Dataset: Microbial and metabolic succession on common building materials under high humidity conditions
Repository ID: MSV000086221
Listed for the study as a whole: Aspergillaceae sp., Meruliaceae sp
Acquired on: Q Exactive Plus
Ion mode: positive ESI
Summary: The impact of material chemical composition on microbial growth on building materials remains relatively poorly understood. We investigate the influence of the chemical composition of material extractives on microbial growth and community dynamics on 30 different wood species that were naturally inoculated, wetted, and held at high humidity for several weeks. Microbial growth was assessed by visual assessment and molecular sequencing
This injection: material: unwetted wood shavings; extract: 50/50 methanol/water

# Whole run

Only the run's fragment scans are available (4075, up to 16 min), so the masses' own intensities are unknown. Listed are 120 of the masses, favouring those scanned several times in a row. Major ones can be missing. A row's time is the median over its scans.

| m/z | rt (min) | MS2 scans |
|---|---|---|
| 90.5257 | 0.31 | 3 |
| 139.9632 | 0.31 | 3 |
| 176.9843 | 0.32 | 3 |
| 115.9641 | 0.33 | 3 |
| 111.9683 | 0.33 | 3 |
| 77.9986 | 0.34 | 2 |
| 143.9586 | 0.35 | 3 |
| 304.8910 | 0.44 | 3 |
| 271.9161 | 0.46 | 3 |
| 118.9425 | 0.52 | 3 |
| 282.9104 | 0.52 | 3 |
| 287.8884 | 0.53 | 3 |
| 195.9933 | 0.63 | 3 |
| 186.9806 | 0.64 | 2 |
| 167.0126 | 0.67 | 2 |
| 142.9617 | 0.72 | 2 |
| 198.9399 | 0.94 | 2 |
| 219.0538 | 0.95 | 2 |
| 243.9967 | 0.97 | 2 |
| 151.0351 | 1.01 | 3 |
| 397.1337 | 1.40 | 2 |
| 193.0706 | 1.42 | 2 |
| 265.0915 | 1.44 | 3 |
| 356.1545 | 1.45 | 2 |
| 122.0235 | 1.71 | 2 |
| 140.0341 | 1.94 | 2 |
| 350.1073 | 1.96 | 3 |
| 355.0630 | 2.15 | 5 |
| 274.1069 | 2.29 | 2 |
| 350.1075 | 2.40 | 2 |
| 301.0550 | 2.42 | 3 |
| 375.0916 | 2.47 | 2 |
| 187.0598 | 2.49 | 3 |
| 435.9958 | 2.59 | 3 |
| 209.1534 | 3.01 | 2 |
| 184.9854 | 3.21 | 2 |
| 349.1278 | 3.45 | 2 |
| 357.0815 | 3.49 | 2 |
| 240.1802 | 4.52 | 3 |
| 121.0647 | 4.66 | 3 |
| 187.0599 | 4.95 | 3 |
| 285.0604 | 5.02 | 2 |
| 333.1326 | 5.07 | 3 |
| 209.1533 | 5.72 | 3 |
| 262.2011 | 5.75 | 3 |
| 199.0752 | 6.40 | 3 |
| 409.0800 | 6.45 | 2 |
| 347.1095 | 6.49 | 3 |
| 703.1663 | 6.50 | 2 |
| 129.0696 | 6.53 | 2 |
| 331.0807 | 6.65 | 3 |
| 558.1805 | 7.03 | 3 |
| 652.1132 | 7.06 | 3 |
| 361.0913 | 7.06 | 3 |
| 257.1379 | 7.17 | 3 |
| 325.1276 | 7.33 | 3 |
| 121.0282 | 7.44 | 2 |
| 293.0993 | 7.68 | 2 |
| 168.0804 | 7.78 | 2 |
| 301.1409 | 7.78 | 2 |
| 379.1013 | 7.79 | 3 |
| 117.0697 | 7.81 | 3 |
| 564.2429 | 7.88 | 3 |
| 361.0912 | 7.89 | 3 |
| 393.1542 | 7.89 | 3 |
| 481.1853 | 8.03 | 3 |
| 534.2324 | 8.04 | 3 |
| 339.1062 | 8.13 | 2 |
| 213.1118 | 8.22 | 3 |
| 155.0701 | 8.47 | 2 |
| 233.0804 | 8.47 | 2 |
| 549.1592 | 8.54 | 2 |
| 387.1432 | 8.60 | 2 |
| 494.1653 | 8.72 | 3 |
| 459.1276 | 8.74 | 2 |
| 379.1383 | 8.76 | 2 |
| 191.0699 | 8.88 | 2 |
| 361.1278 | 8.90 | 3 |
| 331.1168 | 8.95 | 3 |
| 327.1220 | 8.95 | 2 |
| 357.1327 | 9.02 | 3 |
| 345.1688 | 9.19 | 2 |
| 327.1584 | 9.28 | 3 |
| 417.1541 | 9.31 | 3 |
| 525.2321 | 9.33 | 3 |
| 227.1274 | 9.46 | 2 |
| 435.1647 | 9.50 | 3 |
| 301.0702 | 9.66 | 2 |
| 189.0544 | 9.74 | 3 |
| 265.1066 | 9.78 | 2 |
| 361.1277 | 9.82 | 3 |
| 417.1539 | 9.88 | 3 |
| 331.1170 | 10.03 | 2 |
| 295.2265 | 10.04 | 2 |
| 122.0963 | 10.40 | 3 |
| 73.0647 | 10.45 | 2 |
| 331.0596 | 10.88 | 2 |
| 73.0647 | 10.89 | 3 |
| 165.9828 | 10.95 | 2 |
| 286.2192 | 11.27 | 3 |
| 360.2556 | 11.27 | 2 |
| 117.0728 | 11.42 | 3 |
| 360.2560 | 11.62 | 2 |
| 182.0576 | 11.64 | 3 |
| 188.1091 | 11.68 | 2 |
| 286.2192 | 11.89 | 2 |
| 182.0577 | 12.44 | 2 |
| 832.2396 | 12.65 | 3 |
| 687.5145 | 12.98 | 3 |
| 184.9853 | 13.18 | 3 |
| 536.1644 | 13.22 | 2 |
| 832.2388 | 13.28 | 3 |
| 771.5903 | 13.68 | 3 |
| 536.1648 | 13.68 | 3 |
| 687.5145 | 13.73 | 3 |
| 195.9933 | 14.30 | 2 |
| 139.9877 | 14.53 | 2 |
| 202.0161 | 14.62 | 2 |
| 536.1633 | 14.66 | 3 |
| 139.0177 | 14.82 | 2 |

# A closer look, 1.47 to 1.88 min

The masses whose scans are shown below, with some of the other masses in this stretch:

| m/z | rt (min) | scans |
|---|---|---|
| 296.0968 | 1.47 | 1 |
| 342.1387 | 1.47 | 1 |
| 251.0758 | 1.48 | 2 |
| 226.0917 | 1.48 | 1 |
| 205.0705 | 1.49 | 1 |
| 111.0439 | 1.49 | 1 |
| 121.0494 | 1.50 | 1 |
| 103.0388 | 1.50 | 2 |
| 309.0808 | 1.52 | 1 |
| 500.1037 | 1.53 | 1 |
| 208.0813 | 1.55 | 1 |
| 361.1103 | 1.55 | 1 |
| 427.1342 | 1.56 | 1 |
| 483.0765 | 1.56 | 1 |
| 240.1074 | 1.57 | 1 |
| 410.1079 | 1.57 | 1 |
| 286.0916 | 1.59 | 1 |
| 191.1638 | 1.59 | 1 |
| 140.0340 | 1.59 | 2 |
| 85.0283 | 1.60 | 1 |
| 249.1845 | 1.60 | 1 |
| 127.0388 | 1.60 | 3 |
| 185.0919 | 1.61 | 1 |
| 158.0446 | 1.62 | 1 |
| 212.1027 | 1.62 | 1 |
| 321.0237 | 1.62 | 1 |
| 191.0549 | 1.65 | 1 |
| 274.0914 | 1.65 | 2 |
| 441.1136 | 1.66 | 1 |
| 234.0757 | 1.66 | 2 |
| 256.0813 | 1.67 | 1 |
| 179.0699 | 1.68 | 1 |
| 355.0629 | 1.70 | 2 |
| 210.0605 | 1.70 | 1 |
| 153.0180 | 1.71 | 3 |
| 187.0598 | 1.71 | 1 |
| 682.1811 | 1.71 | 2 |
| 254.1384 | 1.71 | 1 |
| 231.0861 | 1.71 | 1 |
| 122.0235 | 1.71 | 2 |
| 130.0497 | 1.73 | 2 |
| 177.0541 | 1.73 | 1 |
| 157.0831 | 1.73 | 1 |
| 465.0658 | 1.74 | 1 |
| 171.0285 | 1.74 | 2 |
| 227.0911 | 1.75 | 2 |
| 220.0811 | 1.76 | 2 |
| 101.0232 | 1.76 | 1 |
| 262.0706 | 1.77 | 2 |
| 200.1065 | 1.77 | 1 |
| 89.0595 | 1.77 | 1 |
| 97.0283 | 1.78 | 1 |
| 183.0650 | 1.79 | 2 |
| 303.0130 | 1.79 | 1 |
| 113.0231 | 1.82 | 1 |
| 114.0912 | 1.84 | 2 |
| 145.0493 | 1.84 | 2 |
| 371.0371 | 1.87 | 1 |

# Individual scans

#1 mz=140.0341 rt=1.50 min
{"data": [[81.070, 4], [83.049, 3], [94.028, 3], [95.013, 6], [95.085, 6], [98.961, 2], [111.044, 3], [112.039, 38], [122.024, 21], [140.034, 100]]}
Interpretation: C6H6NO3+; most likely C6H5NO3 as [M+H]+. No structure assigned.
Peaks: 94.028 C5H4NO+; 95.013 C5H3O2+; 112.039 C5H6NO2+; 122.024 C6H4NO2+; 140.034 precursor
Structure candidates for C6H5NO3 [M+H]+, most likely first: 5-Hydroxypicolinic acid, O=C(O)c1ccc(O)cn1, p=0.16; 2-oxo-3H-pyridine-6-carboxylic acid, O=C1CC=CC(C(=O)O)=N1, p=0.03; not listed, p=0.81

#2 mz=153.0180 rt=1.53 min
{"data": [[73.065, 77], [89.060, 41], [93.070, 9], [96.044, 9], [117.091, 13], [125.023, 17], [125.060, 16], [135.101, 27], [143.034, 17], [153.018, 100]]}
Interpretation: Tentative composition C7H5O4+. Some main peaks are unassigned, so the spectrum may be mixed.

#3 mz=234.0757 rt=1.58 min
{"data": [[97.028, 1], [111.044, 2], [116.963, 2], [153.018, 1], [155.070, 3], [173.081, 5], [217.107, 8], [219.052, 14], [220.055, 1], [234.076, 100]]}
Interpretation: Tentative composition C12H12NO4+.

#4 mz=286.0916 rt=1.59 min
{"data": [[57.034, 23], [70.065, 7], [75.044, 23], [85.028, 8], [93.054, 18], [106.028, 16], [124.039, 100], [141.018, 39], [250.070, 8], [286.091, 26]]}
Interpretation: The ion is C12H16NO7+.
Peaks: 57.034 C3H5O+; 70.065 C4H8N+; 75.044 C3H7O2+; 85.028 C4H5O2+; 93.054 C3H9O3+; 106.028 C6H4NO+; 124.039 C6H6NO2+; 141.018 C6H5O4+; 250.070 C12H12NO5+; 286.091 precursor
Structure candidates for C12H15NO7 [M+H]+, most likely first: O=CC(O)C(O)C(O)C(O)COC(=O)c1ccncc1, p=0.11; not listed, p=0.89

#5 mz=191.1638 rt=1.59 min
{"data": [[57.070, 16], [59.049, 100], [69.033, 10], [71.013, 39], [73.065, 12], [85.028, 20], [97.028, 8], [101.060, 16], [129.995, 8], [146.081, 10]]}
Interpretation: C10H23O3+; most likely C10H22O3 as [M+H]+. No structure assigned. Likely class: Organooxygen compounds.
Peaks: 57.070 C4H9+; 59.049 C3H7O+; 69.033 C4H5O+; 73.065 C4H9O+; 101.060 C5H9O2+
Structure candidates for C10H22O3 [M+H]+, most likely first: 1-(1-butoxypropan-2-yloxy)propan-2-ol, CCCCOCC(C)OCC(C)O, p=0.07; 3-(3-butoxypropoxy)propan-1-ol, CCCCOCCCOCCCO (in silico), p=0.07; not listed, p=0.86

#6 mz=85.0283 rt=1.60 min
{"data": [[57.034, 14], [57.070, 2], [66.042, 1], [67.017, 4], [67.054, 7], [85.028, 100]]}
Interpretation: C4H5O2+; most likely C4H4O2 as [M+H]+. No structure assigned.

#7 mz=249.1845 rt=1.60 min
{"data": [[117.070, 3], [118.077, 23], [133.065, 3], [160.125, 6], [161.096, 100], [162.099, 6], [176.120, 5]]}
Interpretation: C16H25O2+; most likely C16H24O2 as [M+H]+. No structure assigned.
Peaks: 118.077 C9H10+•; 161.096 C11H13O+

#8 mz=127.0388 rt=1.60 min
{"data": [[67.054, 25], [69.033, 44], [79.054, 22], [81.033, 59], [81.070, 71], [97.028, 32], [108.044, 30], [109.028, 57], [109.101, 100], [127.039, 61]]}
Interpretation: The ion is C6H7O3+. Possibly formed in the source.

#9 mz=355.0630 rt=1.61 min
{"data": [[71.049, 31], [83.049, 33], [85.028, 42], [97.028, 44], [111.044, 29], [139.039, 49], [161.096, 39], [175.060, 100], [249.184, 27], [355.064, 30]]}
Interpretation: C13H16NaO10+; most likely C13H16O10 as [M+Na]+. No structure assigned. This ion alone may not settle the call.
Peaks: 71.049 C4H7O+; 83.049 C5H7O+; 85.028 C4H5O2+; 97.028 C5H5O2+; 111.044 C6H7O2+; 139.039 C7H7O3+; 175.060 C7H11O5+; 355.064 precursor

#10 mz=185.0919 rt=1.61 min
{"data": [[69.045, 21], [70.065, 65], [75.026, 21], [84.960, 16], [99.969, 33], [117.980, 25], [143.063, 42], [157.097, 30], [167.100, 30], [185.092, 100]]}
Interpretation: Tentative composition C8H13N2O3+. This ion alone may not settle the call.

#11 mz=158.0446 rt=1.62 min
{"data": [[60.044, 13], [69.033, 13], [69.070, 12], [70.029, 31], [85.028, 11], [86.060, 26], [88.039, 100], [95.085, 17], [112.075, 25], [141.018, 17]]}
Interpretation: The ion is C6H8NO4+.
Peaks: 60.044 C2H6NO+; 69.033 C4H5O+; 70.029 C3H4NO+; 85.028 C4H5O2+; 86.060 C4H8NO+; 88.039 C3H6NO2+; 141.018 C6H5O4+

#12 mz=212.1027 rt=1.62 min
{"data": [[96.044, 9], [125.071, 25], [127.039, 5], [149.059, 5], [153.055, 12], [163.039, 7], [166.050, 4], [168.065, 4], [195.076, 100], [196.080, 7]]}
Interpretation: The ion is C9H14N3O3+.
Peaks: 96.044 C5H6NO+; 125.071 C6H9N2O+; 127.039 C6H7O3+; 153.055 C8H9O3+; 166.050 C8H8NO3+; 195.076 C9H11N2O3+

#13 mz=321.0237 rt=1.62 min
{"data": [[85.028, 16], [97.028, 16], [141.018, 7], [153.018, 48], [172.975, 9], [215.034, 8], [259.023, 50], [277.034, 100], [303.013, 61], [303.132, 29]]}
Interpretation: The ion is C14H9O9+.
Peaks: 141.018 C6H5O4+; 153.018 C7H5O4+; 215.034 C12H7O4+; 259.023 C13H7O6+; 277.034 C13H9O7+

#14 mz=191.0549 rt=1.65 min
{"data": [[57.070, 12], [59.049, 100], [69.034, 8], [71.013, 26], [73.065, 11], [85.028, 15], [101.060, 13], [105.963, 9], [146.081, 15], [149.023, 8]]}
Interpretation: C7H11O6+; most likely C7H10O6 as [M+H]+. No structure assigned.
Peaks: 57.070 C4H9+; 59.049 C3H7O+; 69.034 C4H5O+; 71.013 C3H3O2+; 73.065 C4H9O+; 85.028 C4H5O2+; 101.060 C5H9O2+

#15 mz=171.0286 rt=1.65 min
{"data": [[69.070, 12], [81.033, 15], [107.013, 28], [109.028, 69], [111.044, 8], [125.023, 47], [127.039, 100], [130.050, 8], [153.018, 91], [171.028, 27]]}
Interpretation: C7H6O5, seen as [M+H]+. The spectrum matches Gallic acid, O=C(O)c1cc(O)c(O)c(O)c1 (MSI level 2).
Peaks: 81.033 C5H5O+; 109.028 C6H5O2+; 125.023 C6H5O3+; 127.039 C6H7O3+; 153.018 C7H5O4+; 171.028 precursor

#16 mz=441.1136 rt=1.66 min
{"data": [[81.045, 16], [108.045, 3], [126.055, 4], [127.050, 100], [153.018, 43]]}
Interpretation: Candidate ion formulas, none certain: C18H21N2O11+ 0.89. The first would be C18H20N2O11 as [M+H]+. Under C18H21N2O11+: peaks explained: 153.018 C7H5O4+, 127.050 C5H7N2O2+, 126.055 C6H8NO2+, 81.045 C4H5N2+. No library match.

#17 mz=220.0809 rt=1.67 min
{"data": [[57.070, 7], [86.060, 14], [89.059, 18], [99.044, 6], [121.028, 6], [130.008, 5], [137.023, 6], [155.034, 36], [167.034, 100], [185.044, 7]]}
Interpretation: C8H14NO6+; most likely C8H10O6 as [M+NH4]+. No structure assigned.
Peaks: 57.070 C4H9+; 89.059 C4H9O2+; 99.044 C5H7O2+; 121.028 C7H5O2+; 137.023 C7H5O3+; 155.034 C7H7O4+; 167.034 C8H7O4+; 185.044 C8H9O5+
Structure candidates for C8H10O6 [M+NH4]+, most likely first: 5-(1,2,3-trihydroxypropyl)furan-2-carboxylic acid, O=C(O)c1ccc(C(O)C(O)CO)o1, p=0.48; 6-(1,2-dihydroxyethyl)oxepane-3,4,5-trione, O=C1COCC(C(O)CO)C(=O)C1=O, p=0.10; O=C1C=C2C(O)C(CO)OC(O)C2O1, p=0.06; not listed, p=0.36

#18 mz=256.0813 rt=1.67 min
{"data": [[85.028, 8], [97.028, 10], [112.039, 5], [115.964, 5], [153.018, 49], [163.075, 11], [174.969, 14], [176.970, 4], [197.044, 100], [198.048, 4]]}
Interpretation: Tentative composition C11H14NO6+.
Peaks: 85.028 C4H5O2+; 97.028 C5H5O2+; 112.039 C5H6NO2+; 153.018 C7H5O4+; 163.075 C10H11O2+; 197.044 C9H9O5+

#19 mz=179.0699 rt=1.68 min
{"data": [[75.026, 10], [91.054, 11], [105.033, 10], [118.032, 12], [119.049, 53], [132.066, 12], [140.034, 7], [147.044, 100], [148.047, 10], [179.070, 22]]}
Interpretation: Tentatively Methyl 4-hydroxycinnamate, COC(=O)C=Cc1ccc(O)cc1 (C10H10O3, [M+H]+). Likely class: Cinnamic acids and derivatives.
Peaks: 91.054 C7H7+; 105.033 C7H5O+; 119.049 C8H7O+; 147.044 C9H7O2+; 179.070 precursor
Structure candidates for C10H10O3 [M+H]+, most likely first: Methyl 4-hydroxycinnamate, COC(=O)C=Cc1ccc(O)cc1, p=0.56; Coniferyl aldehyde, COc1cc(C=CC=O)ccc1O, p=0.04; not listed, p=0.40

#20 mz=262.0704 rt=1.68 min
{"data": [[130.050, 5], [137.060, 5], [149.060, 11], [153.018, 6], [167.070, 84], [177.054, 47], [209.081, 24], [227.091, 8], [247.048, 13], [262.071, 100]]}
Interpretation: C13H12NO5+; most likely C13H11NO5 as [M+H]+. No structure assigned.

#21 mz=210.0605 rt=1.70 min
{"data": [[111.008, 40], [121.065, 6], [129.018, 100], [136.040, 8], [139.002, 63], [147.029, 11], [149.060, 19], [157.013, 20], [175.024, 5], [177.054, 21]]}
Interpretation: Likely Citric acid, O=C(O)CC(O)(CC(=O)O)C(=O)O (C6H8O7, [M+NH4]+). Likely class: Carboxylic acids and derivatives.
Peaks: 111.008 C5H3O3+; 129.018 C5H5O4+; 147.029 C5H7O5+; 157.013 C6H5O5+; 175.024 C6H7O6+
Structure candidates for C6H8O7 [M+NH4]+, most likely first: Citric acid, O=C(O)CC(O)(CC(=O)O)C(=O)O, p=0.80; not listed, p=0.20

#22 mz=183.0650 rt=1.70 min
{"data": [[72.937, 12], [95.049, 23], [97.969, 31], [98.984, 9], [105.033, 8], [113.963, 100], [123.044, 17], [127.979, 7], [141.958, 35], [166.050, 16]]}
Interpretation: C9H11O4+; most likely C9H10O4 as [M+H]+. No structure assigned. Some main peaks are unassigned, so the spectrum may be mixed.

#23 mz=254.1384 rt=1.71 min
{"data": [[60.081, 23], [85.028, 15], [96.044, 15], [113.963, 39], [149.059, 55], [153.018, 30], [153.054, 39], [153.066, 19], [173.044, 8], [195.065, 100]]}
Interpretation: Tentative composition C13H20NO4+.
Peaks: 60.081 C3H10N+; 85.028 C4H5O2+; 96.044 C5H6NO+; 149.059 C9H9O2+; 153.018 C7H5O4+; 153.054 C8H9O3+; 195.065 C10H11O4+

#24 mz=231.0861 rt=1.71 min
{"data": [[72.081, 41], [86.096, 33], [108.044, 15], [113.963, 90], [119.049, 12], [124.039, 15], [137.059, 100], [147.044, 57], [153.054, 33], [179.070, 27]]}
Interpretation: Low-mass fragments fit 153.054 C8H9O3+, 124.039 C6H6NO2+, 108.044 C6H6NO+, 72.081 C4H10N+. No confident formula. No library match.

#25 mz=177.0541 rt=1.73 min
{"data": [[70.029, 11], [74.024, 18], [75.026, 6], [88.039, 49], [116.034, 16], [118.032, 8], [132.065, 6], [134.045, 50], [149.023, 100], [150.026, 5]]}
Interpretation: Tentative composition C10H9O3+. A better scan would help confirm this. Some main peaks are unassigned, so the spectrum may be mixed.

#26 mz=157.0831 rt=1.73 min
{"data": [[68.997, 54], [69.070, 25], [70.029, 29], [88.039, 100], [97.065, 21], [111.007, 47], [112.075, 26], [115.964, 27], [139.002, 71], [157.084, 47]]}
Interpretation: Tentative composition C6H14NaO3+. A better scan would help confirm this. Some main peaks are unassigned, so the spectrum may be mixed.

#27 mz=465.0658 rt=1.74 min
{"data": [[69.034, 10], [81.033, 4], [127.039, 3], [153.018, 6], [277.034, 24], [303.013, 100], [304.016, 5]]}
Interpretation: The ion is C20H17O13+.
Peaks: 69.034 C4H5O+; 81.033 C5H5O+; 153.018 C7H5O4+; 277.034 C13H9O7+

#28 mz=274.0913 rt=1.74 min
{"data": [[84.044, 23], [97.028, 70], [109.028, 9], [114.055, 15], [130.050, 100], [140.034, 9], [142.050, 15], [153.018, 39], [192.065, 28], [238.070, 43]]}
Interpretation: The ion is C11H16NO7+. Likely class: Carboxylic acids and derivatives.
Peaks: 84.044 C4H6NO+; 97.028 C5H5O2+; 109.028 C6H5O2+; 114.055 C5H8NO2+; 130.050 C5H8NO3+; 140.034 C6H6NO3+; 142.050 C6H8NO3+; 153.018 C7H5O4+; 192.065 C10H10NO3+; 238.070 C11H12NO5+
Structure candidates for C11H17NO8 [M+H-H2O]+, most likely first: N-Fructosyl pyroglutamate, O=C(O)C1CCC(=O)N1CC1(O)OC(CO)C(O)C1O, p=0.12; O=C(O)C1CCC(=O)N1CC1(O)OCC(O)C(O)C1O, p=0.07; O=C(CN1C(=O)CCC1C(=O)O)C(O)C(O)C(O)CO, p=0.04; not listed, p=0.77

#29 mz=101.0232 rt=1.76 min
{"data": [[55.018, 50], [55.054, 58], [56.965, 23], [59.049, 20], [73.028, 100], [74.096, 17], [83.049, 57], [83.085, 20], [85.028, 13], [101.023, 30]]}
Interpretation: C4H5O3+; most likely C4H4O3 as [M+H]+. No structure assigned.

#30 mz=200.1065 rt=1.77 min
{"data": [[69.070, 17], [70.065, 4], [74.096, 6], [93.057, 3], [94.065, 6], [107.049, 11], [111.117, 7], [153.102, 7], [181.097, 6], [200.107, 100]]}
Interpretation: C13H14NO+; most likely C13H13NO as [M+H]+. No structure assigned.
Peaks: 69.070 C5H9+; 70.065 C4H8N+; 93.057 C6H7N+•; 94.065 C6H8N+; 107.049 C7H7O+; 200.107 precursor

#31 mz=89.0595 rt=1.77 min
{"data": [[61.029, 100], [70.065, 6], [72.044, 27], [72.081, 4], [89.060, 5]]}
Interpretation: C4H9O2+; most likely C4H8O2 as [M+H]+. No structure assigned.
Peaks: 61.029 C2H5O2+; 89.060 precursor
Structure candidates for C4H8O2 [M+H]+, most likely first: Ethyl acetate, CCOC(C)=O, p=0.14; not listed, p=0.86

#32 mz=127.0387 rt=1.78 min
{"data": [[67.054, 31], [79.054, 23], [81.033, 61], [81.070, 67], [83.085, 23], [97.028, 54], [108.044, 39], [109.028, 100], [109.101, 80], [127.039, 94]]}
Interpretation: The ion is C6H7O3+.
Peaks: 81.033 C5H5O+; 97.028 C5H5O2+; 109.028 C6H5O2+; 127.039 precursor

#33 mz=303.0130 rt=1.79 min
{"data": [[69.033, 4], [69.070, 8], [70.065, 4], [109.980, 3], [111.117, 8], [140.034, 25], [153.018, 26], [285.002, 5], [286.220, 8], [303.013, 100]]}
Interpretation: Losses from the precursor: H2O to 285.002. Low-mass fragments fit 140.034 C6H6NO3+, 70.065 C4H8N+, 69.070 C5H9+, 69.033 C4H5O+. No confident formula. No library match.

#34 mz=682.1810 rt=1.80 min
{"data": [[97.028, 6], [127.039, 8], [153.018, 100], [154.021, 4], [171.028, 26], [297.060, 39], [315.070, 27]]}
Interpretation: C26H36NO20+; most likely C13H16O10 as [2M+NH4]+. No structure assigned. This ion alone may not settle the call.
Peaks: 97.028 C5H5O2+; 127.039 C6H7O3+; 153.018 C7H5O4+; 171.028 C7H7O5+; 297.060 C13H13O8+; 315.070 C13H15O9+

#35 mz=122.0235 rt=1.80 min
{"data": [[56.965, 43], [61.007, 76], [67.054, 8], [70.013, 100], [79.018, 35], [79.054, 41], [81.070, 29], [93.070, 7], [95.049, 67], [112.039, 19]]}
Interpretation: The ion is C6H4NO2+. Some main peaks are unassigned, so the spectrum may be mixed.

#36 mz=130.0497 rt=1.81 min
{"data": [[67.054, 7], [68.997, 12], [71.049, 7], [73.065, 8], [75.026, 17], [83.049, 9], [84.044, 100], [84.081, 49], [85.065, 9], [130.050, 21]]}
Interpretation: C5H8NO3+; most likely C5H7NO3 as [M+H]+. No structure assigned. Likely class: Carboxylic acids and derivatives.
Peaks: 68.997 C3HO2+; 71.049 C4H7O+; 84.044 C4H6NO+; 130.050 precursor
Structure candidates, most likely first: Pyroglutamic acid, O=C1CCC(C(=O)O)N1 as [M+H]+, p=0.28; glutamic acid, NC(CCC(=O)O)C(=O)O as [M+H-H2O]+, p=0.14; 4-hydroxy-2,3-dihydro-1H-pyrrole-2-carboxylic acid, O=C(O)C1CC(O)=CN1 as [M+H]+, p=0.07; 3,4-dihydro-2H-1,4-oxazine-3-carboxylic acid, O=C(O)C1COC=CN1 as [M+H]+, p=0.05; not listed, p=0.46

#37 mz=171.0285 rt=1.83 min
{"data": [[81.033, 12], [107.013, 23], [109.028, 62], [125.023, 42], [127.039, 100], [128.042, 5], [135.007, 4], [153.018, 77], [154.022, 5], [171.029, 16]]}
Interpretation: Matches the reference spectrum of Gallic acid. Formula C7H6O5, ion [M+H]+, structure O=C(O)c1cc(O)c(O)c(O)c1.
Peaks: 81.033 C5H5O+; 109.028 C6H5O2+; 125.023 C6H5O3+; 127.039 C6H7O3+; 153.018 C7H5O4+; 171.029 precursor

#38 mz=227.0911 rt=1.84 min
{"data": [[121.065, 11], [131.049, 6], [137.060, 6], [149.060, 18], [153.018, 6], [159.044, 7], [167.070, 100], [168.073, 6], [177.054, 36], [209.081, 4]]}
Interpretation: C11H15O5+; most likely C11H14O5 as [M+H]+. No structure assigned.
Peaks: 121.065 C8H9O+; 131.049 C9H7O+; 137.060 C8H9O2+; 149.060 C9H9O2+; 153.018 C7H5O4+; 159.044 C10H7O2+; 167.070 C9H11O3+; 177.054 C10H9O3+; 209.081 C11H13O4+

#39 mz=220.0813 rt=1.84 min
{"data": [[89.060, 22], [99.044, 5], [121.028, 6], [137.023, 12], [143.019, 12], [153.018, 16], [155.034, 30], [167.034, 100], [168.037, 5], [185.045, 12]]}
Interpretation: C8H14NO6+; most likely C8H10O6 as [M+NH4]+. No structure assigned.
Peaks: 89.060 C4H9O2+; 99.044 C5H7O2+; 121.028 C7H5O2+; 137.023 C7H5O3+; 153.018 C7H5O4+; 155.034 C7H7O4+; 167.034 C8H7O4+; 185.045 C8H9O5+
Structure candidates for C8H10O6 [M+NH4]+, most likely first: 5-(1,2,3-trihydroxypropyl)furan-2-carboxylic acid, O=C(O)c1ccc(C(O)C(O)CO)o1, p=0.48; 6-(1,2-dihydroxyethyl)oxepane-3,4,5-trione, O=C1COCC(C(O)CO)C(=O)C1=O, p=0.10; O=C1C=C2C(O)C(CO)OC(O)C2O1, p=0.06; not listed, p=0.36

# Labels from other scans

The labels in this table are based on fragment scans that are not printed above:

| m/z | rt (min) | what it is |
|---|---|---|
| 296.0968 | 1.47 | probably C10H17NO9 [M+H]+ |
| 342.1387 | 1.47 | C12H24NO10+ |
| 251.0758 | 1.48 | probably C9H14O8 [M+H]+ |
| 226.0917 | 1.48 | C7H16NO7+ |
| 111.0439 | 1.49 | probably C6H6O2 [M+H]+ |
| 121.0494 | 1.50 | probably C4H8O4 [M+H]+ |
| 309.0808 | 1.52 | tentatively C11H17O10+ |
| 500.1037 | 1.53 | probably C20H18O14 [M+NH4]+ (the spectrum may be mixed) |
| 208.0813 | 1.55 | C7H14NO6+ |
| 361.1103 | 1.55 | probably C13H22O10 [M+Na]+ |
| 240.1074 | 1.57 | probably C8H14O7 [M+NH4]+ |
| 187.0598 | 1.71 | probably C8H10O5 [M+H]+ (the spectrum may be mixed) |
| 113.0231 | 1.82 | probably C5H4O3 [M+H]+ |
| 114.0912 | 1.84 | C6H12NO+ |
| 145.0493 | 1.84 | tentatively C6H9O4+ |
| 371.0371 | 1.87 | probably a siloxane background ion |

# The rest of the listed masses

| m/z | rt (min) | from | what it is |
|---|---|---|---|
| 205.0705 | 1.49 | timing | probably [M+H-H2O]+ of the molecule that gives 240.1074 (C8H14O7) |
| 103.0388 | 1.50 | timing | probably [M+H-H2O]+ of the molecule that gives 121.0494 (C4H8O4) |
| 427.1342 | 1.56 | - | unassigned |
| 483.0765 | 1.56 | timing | probably [M+H]+ of the molecule that gives 500.1037 (C20H18O14) |
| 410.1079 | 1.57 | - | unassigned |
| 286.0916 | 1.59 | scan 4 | C12H16NO7+ |
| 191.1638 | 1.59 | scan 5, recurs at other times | probably C10H22O3 [M+H]+ (perhaps background, or a peak's tail) |
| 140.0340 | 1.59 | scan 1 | probably C6H5NO3 [M+H]+ |
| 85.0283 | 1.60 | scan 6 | probably C4H4O2 [M+H]+ |
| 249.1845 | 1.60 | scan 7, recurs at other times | probably C16H24O2 [M+H]+ (perhaps background, or a peak's tail) |
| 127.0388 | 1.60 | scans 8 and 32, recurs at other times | probably C6H7O3+ (perhaps background, or a peak's tail) |
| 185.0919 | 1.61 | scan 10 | tentatively C8H13N2O3+ |
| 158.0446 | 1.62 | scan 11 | C6H8NO4+ |
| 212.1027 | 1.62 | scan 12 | C9H14N3O3+ |
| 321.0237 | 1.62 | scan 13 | C14H9O9+ |
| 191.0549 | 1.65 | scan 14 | probably C7H10O6 [M+H]+ |
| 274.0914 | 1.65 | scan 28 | C11H16NO7+ |
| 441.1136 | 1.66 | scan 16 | unassigned |
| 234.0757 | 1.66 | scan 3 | tentatively C12H12NO4+ |
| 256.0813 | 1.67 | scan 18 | tentatively C11H14NO6+ |
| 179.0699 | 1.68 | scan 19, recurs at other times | tentatively Methyl 4-hydroxycinnamate, C10H10O3 [M+H]+ (perhaps background, or a peak's tail) |
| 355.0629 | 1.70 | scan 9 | probably C13H16O10 [M+Na]+ |
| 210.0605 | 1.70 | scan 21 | likely Citric acid, C6H8O7 [M+NH4]+ |
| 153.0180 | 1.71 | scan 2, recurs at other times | tentatively C7H5O4+ (the spectrum may be mixed) (perhaps background, or a peak's tail) |
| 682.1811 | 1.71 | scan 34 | probably C13H16O10 [2M+NH4]+ |
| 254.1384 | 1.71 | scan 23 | tentatively C13H20NO4+ |
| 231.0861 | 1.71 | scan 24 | unassigned |
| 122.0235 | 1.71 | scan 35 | probably C6H4NO2+ (the spectrum may be mixed) |
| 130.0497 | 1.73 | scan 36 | probably C5H7NO3 [M+H]+ |
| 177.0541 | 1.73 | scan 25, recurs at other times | tentatively C10H9O3+ (the spectrum may be mixed) (perhaps background, or a peak's tail) |
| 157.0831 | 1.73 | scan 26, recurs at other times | tentatively C6H14NaO3+ (the spectrum may be mixed) (perhaps background, or a peak's tail) |
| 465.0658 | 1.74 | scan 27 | C20H17O13+ |
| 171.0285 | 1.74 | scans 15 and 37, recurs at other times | putatively Gallic acid, C7H6O5 [M+H]+ (perhaps background, or a peak's tail) |
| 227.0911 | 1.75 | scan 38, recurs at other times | probably C11H14O5 [M+H]+ (perhaps background, or a peak's tail) |
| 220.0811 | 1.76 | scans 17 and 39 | probably C8H10O6 [M+NH4]+ |
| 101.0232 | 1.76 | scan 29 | probably C4H4O3 [M+H]+ |
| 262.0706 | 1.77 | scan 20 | probably C13H11NO5 [M+H]+ |
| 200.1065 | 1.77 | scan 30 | probably C13H13NO [M+H]+ |
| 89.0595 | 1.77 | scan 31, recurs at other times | probably C4H8O2 [M+H]+ (perhaps background, or a peak's tail) |
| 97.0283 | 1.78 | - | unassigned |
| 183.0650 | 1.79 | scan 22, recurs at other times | probably C9H10O4 [M+H]+ (the spectrum may be mixed) (perhaps background, or a peak's tail) |
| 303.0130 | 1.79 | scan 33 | unassigned |

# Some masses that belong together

- At 1.50 min, 2 masses probably come from one molecule, C4H8O4: 121.0494 [M+H]+ and 103.0388 [M+H-H2O]+.
- At 1.53 min, 2 masses probably come from one molecule, C20H18O14: 500.1037 [M+NH4]+ and 483.0765 [M+H]+.
- At 1.57 min, 2 masses probably come from one molecule, C8H14O7: 240.1074 [M+NH4]+ and 205.0705 [M+H-H2O]+.